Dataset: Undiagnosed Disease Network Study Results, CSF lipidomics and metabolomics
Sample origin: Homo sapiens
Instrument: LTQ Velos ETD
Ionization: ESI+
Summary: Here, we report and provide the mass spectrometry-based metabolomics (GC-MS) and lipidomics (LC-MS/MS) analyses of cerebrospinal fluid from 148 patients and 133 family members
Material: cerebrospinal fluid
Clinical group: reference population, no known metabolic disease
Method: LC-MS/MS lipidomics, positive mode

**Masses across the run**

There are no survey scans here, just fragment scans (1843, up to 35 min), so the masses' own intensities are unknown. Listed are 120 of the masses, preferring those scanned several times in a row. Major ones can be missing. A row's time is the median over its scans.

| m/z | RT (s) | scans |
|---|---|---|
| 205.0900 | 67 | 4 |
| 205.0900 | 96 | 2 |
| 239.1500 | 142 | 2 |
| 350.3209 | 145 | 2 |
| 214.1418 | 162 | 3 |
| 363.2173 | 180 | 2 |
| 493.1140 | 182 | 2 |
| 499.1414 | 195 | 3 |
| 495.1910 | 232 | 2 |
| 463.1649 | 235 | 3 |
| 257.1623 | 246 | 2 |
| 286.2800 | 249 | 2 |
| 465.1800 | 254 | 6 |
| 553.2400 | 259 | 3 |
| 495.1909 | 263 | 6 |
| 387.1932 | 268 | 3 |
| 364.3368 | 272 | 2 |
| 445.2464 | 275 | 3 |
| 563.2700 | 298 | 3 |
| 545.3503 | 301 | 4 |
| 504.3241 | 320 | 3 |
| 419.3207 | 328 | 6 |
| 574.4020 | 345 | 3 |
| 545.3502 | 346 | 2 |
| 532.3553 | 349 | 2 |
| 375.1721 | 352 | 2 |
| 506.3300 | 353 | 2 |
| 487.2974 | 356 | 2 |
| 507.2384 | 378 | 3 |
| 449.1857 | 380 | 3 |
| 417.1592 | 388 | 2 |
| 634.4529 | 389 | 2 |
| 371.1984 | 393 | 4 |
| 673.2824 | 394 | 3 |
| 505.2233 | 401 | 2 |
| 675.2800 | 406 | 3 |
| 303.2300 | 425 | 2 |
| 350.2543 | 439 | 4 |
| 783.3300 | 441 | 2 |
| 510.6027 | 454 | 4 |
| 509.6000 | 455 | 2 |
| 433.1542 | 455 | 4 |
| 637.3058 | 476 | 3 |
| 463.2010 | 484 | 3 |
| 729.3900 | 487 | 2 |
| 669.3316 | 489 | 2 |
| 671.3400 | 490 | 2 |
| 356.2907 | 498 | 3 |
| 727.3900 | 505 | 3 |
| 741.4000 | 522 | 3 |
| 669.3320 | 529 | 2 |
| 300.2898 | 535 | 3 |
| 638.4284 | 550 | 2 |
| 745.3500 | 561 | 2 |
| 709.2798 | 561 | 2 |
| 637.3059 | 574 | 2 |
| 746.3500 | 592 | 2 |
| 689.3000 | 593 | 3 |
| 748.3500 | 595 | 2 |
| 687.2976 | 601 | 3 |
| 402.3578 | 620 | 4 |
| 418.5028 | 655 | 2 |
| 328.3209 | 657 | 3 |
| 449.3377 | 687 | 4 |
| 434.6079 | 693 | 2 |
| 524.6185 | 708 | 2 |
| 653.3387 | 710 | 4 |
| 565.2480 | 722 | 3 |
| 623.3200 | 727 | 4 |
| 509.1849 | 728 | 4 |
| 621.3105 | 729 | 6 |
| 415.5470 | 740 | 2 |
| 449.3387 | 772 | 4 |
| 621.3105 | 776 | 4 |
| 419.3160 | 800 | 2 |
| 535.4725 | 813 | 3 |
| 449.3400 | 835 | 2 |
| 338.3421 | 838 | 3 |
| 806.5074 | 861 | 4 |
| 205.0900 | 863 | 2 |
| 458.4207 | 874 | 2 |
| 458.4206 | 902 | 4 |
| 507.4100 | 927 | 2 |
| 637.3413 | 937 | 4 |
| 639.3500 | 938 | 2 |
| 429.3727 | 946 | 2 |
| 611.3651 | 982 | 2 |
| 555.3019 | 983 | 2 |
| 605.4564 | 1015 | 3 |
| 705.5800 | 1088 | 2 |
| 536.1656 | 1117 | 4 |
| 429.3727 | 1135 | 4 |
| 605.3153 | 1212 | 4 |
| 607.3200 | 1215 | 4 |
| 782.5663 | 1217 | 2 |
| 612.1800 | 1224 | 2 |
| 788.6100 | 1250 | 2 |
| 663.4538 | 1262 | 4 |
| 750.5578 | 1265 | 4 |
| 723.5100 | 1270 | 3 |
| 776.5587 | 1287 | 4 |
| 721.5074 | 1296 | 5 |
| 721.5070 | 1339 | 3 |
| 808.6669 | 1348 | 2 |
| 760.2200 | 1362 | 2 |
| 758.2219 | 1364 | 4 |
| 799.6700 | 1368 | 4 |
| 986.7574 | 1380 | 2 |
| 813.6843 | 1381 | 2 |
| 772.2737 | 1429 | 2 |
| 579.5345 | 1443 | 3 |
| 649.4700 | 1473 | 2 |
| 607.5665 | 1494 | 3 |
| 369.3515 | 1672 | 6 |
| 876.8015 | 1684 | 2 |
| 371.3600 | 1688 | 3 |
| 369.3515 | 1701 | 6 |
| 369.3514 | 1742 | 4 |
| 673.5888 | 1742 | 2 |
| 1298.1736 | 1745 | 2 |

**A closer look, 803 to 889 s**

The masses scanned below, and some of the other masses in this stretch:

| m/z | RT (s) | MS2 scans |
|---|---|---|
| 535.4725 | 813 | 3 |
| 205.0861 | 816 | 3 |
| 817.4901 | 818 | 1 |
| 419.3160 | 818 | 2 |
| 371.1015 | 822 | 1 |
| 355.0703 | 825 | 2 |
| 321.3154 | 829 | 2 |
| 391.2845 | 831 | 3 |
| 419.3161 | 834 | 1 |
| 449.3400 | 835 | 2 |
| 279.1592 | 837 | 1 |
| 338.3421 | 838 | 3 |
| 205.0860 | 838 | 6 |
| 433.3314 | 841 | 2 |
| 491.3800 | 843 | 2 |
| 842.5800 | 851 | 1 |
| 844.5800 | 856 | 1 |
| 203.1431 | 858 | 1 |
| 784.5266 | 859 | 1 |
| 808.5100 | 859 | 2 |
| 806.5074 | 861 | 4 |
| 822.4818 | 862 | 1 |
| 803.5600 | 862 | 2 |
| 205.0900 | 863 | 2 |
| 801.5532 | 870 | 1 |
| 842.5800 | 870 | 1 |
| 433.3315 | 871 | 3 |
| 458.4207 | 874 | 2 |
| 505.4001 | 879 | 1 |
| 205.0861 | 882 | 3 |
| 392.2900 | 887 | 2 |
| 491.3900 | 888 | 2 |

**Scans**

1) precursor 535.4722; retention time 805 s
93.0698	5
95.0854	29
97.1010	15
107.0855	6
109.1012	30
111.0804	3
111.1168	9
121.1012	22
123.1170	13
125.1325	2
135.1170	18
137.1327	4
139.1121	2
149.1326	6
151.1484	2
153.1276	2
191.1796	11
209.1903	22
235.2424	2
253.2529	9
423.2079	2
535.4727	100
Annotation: Fragments: 209.1903 C14H25O+, 135.1170 C10H15+, 121.1012 C9H13+, 109.1012 C8H13+, 97.1010 C7H13+, 95.0854 C7H11+. Best ion formula, uncertain: C34H63O4+.

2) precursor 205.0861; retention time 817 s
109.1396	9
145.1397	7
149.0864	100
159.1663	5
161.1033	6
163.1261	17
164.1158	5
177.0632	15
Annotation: Best ion formula, uncertain: C12H13O3+. This scan alone may not settle the call. Some main peaks are unassigned, so the spectrum may be mixed.

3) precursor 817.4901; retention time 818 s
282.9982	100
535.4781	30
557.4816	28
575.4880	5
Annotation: Ion C40H75NaO13P+, likely [M+Na]+ of C40H75O13P; structure open. This scan alone may not settle the call. Estimated probability 0.80.

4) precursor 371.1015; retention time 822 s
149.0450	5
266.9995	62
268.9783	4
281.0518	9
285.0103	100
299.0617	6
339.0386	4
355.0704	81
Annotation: Reads as siloxane background ion. This scan alone may not settle the call. Estimated probability 0.93.

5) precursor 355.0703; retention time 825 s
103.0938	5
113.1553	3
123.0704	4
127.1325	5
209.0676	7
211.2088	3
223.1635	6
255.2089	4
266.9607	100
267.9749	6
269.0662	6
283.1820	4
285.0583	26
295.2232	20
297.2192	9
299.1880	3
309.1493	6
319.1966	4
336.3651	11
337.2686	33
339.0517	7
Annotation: Reads as siloxane background ion. This scan alone may not settle the call. Estimated probability 0.93.

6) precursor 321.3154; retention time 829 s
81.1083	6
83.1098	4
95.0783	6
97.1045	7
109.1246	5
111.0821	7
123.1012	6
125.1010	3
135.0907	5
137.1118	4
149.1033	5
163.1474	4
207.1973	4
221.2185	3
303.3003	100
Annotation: Ion formula C22H41O+; adduct and structure open. This scan alone may not settle the call.

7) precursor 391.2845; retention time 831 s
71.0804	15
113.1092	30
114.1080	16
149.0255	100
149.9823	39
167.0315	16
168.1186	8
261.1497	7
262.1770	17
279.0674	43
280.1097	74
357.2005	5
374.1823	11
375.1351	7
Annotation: Ion C24H39O4+, likely [M+H]+ of C24H38O4; structure open. Some main peaks are unassigned, so the spectrum may be mixed.

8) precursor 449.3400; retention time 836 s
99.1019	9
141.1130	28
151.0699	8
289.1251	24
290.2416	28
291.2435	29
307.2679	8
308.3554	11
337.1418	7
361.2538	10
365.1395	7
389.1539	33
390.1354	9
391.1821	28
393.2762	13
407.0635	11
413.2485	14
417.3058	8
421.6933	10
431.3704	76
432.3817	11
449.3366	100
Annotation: Best ion formula, uncertain: C26H45N2O4+. This scan alone may not settle the call. Some main peaks are unassigned, so the spectrum may be mixed.

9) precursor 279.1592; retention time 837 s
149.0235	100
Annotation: Ion C16H23O4+, likely [M+H]+ of C16H22O4; structure open. Estimated probability 0.86.
Candidates for C16H22O4 [M+H]+, with the chance of each: Dibutyl phthalate, CCCCOC(=O)c1ccccc1C(=O)OCCCC 0.30 | Diisobutyl phthalate, CC(C)COC(=O)c1ccccc1C(=O)OCC(C)C 0.05 | Octyl hydrogen phthalate, CCCCCCCCOC(=O)c1ccccc1C(=O)O 0.05 | other 0.60

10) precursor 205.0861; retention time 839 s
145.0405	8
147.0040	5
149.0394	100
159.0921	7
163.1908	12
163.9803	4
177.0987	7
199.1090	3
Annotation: Ion formula C12H13O3+; adduct and structure open. This scan alone may not settle the call.

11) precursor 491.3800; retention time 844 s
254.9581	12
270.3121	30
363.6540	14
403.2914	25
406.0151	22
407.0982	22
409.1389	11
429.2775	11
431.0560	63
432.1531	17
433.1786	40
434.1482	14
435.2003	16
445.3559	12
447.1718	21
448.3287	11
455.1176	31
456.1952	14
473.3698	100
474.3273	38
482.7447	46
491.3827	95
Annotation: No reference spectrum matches. Formula: undetermined. Mass differences fit H2O to 473.3698.

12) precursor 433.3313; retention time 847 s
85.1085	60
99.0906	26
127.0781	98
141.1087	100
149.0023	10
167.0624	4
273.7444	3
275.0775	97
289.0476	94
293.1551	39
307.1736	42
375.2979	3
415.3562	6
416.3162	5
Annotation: Best ion formula, uncertain: C27H45O4+. This scan alone may not settle the call. Some main peaks are unassigned, so the spectrum may be mixed.

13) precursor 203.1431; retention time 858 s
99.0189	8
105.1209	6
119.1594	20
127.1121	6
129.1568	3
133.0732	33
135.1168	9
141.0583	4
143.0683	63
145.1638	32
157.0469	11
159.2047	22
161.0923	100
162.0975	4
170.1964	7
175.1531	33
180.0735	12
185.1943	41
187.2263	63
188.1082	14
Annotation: Best ion formula, uncertain: C14H19O+. This scan alone may not settle the call. Some main peaks are unassigned, so the spectrum may be mixed.

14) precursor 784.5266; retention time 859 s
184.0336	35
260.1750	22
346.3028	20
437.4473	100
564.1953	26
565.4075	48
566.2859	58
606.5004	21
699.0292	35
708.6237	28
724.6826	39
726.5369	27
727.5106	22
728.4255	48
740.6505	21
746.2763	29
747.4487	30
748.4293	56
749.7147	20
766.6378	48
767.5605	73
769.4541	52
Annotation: Best ion formula, uncertain: C48H70N3O6+. This ion alone may not settle the call. Some main peaks are unassigned, so the spectrum may be mixed.

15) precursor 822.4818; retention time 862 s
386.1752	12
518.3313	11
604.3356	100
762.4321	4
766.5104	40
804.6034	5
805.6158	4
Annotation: Tentatively Irganox 3114, CC(C)(C)c1cc(Cn2c(=O)n(Cc3cc(C(C)(C)C)c(O)c(C(C)(C)C)c3)c(=O)n(Cc3cc(C(C)(C)C)c(O)c(C(C)(C)C)c3)c2=O)cc(C(C)(C)C)c1O or a related isomer (C48H69N3O6, [M+K]+). This ion alone may not settle the call. Estimated probability 0.55.

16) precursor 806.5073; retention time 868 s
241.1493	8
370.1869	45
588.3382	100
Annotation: Elutes with scan 15, and together they fit one molecule, C48H69N3O6, as [M+K]+ there and [M+Na]+ here. That would make the ion C48H69N3NaO6+.

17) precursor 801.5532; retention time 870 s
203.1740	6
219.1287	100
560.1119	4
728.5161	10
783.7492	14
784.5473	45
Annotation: Best ion formula, uncertain: C48H73N4O6+. This scan alone may not settle the call. Some main peaks are unassigned, so the spectrum may be mixed.

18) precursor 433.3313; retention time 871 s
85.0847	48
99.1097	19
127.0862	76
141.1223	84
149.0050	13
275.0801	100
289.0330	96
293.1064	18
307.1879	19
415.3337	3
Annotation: Best ion formula, uncertain: C27H45O4+. This scan alone may not settle the call. Some main peaks are unassigned, so the spectrum may be mixed.

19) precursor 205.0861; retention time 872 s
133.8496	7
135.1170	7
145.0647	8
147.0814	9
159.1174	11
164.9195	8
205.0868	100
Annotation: Fragment formulas: 147.0814 C10H11O+, 145.0647 C10H9O+. Best ion formula, uncertain: C12H13O3+.

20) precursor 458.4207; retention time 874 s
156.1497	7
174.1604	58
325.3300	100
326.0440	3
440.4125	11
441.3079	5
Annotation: Best ion formula, uncertain: C27H56NO4+. This scan alone may not settle the call.

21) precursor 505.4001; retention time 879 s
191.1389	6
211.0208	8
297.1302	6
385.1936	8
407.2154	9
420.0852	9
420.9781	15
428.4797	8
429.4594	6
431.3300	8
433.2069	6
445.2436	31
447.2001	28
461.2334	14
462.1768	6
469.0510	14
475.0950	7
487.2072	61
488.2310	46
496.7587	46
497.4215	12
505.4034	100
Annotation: Best ion formula, uncertain: C30H53N2O4+. This scan alone may not settle the call. Some main peaks are unassigned, so the spectrum may be mixed.

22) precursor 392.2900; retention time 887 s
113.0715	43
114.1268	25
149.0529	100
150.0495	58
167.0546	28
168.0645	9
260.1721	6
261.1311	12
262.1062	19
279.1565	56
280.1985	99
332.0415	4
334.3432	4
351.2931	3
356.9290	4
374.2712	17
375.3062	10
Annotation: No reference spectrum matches. Formula: undetermined. Fragments with one fitting formula: 114.1268 C7H16N+, 113.0715 C5H9N2O+.

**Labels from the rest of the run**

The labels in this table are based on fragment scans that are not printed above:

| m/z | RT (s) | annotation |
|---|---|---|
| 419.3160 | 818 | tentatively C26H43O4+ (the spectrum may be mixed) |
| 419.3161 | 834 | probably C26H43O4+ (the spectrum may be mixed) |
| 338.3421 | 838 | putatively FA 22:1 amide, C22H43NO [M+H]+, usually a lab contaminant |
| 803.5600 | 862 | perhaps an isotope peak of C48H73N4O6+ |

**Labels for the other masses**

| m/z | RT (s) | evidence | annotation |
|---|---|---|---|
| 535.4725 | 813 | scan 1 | tentatively C34H63O4+ |
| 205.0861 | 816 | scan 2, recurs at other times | tentatively C12H13O3+ (the spectrum may be mixed) (perhaps background, or a peak's tail) |
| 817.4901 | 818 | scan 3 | probably C40H75O13P [M+Na]+ |
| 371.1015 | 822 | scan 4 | probably a siloxane background ion |
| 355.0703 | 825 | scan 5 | probably a siloxane background ion |
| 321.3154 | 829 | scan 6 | probably C22H41O+ |
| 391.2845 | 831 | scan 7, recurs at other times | probably C24H38O4 [M+H]+ (the spectrum may be mixed) (perhaps background, or a peak's tail) |
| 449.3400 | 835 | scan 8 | tentatively C26H45N2O4+ (the spectrum may be mixed) |
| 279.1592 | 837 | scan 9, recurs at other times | probably C16H22O4 [M+H]+ (perhaps background, or a peak's tail) |
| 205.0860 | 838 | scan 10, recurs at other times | probably C12H13O3+ (perhaps background, or a peak's tail) |
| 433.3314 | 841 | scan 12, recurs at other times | tentatively C27H45O4+ (the spectrum may be mixed) (perhaps background, or a peak's tail) |
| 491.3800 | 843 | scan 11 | unknown |
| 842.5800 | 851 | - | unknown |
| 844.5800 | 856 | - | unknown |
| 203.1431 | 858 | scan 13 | tentatively C14H19O+ (the spectrum may be mixed) |
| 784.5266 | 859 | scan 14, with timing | probably [M+H]+ of the molecule that gives 822.4818 (tentatively Irganox 3114 or an isomer), usually a lab contaminant |
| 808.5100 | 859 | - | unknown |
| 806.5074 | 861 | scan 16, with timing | probably [M+Na]+ of the molecule that gives 822.4818 (tentatively Irganox 3114 or an isomer), usually a lab contaminant |
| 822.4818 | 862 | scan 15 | tentatively Irganox 3114 or an isomer, C48H69N3O6 [M+K]+, usually a lab contaminant |
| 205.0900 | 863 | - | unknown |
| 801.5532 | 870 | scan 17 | tentatively C48H73N4O6+ (the spectrum may be mixed) |
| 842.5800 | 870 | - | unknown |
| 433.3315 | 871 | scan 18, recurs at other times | tentatively C27H45O4+ (the spectrum may be mixed) (perhaps background, or a peak's tail) |
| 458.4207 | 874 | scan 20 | tentatively C27H56NO4+ |
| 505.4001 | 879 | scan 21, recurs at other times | tentatively C30H53N2O4+ (the spectrum may be mixed) (perhaps background, or a peak's tail) |
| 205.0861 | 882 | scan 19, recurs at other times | tentatively C12H13O3+ (perhaps background, or a peak's tail) |
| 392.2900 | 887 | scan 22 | unknown |
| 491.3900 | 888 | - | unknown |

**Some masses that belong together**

- At 862 s, 3 masses probably come from one molecule, tentatively Irganox 3114 or an isomer (C48H69N3O6), usually a lab contaminant: 822.4818 [M+K]+, 784.5266 [M+H]+ and 806.5074 [M+Na]+.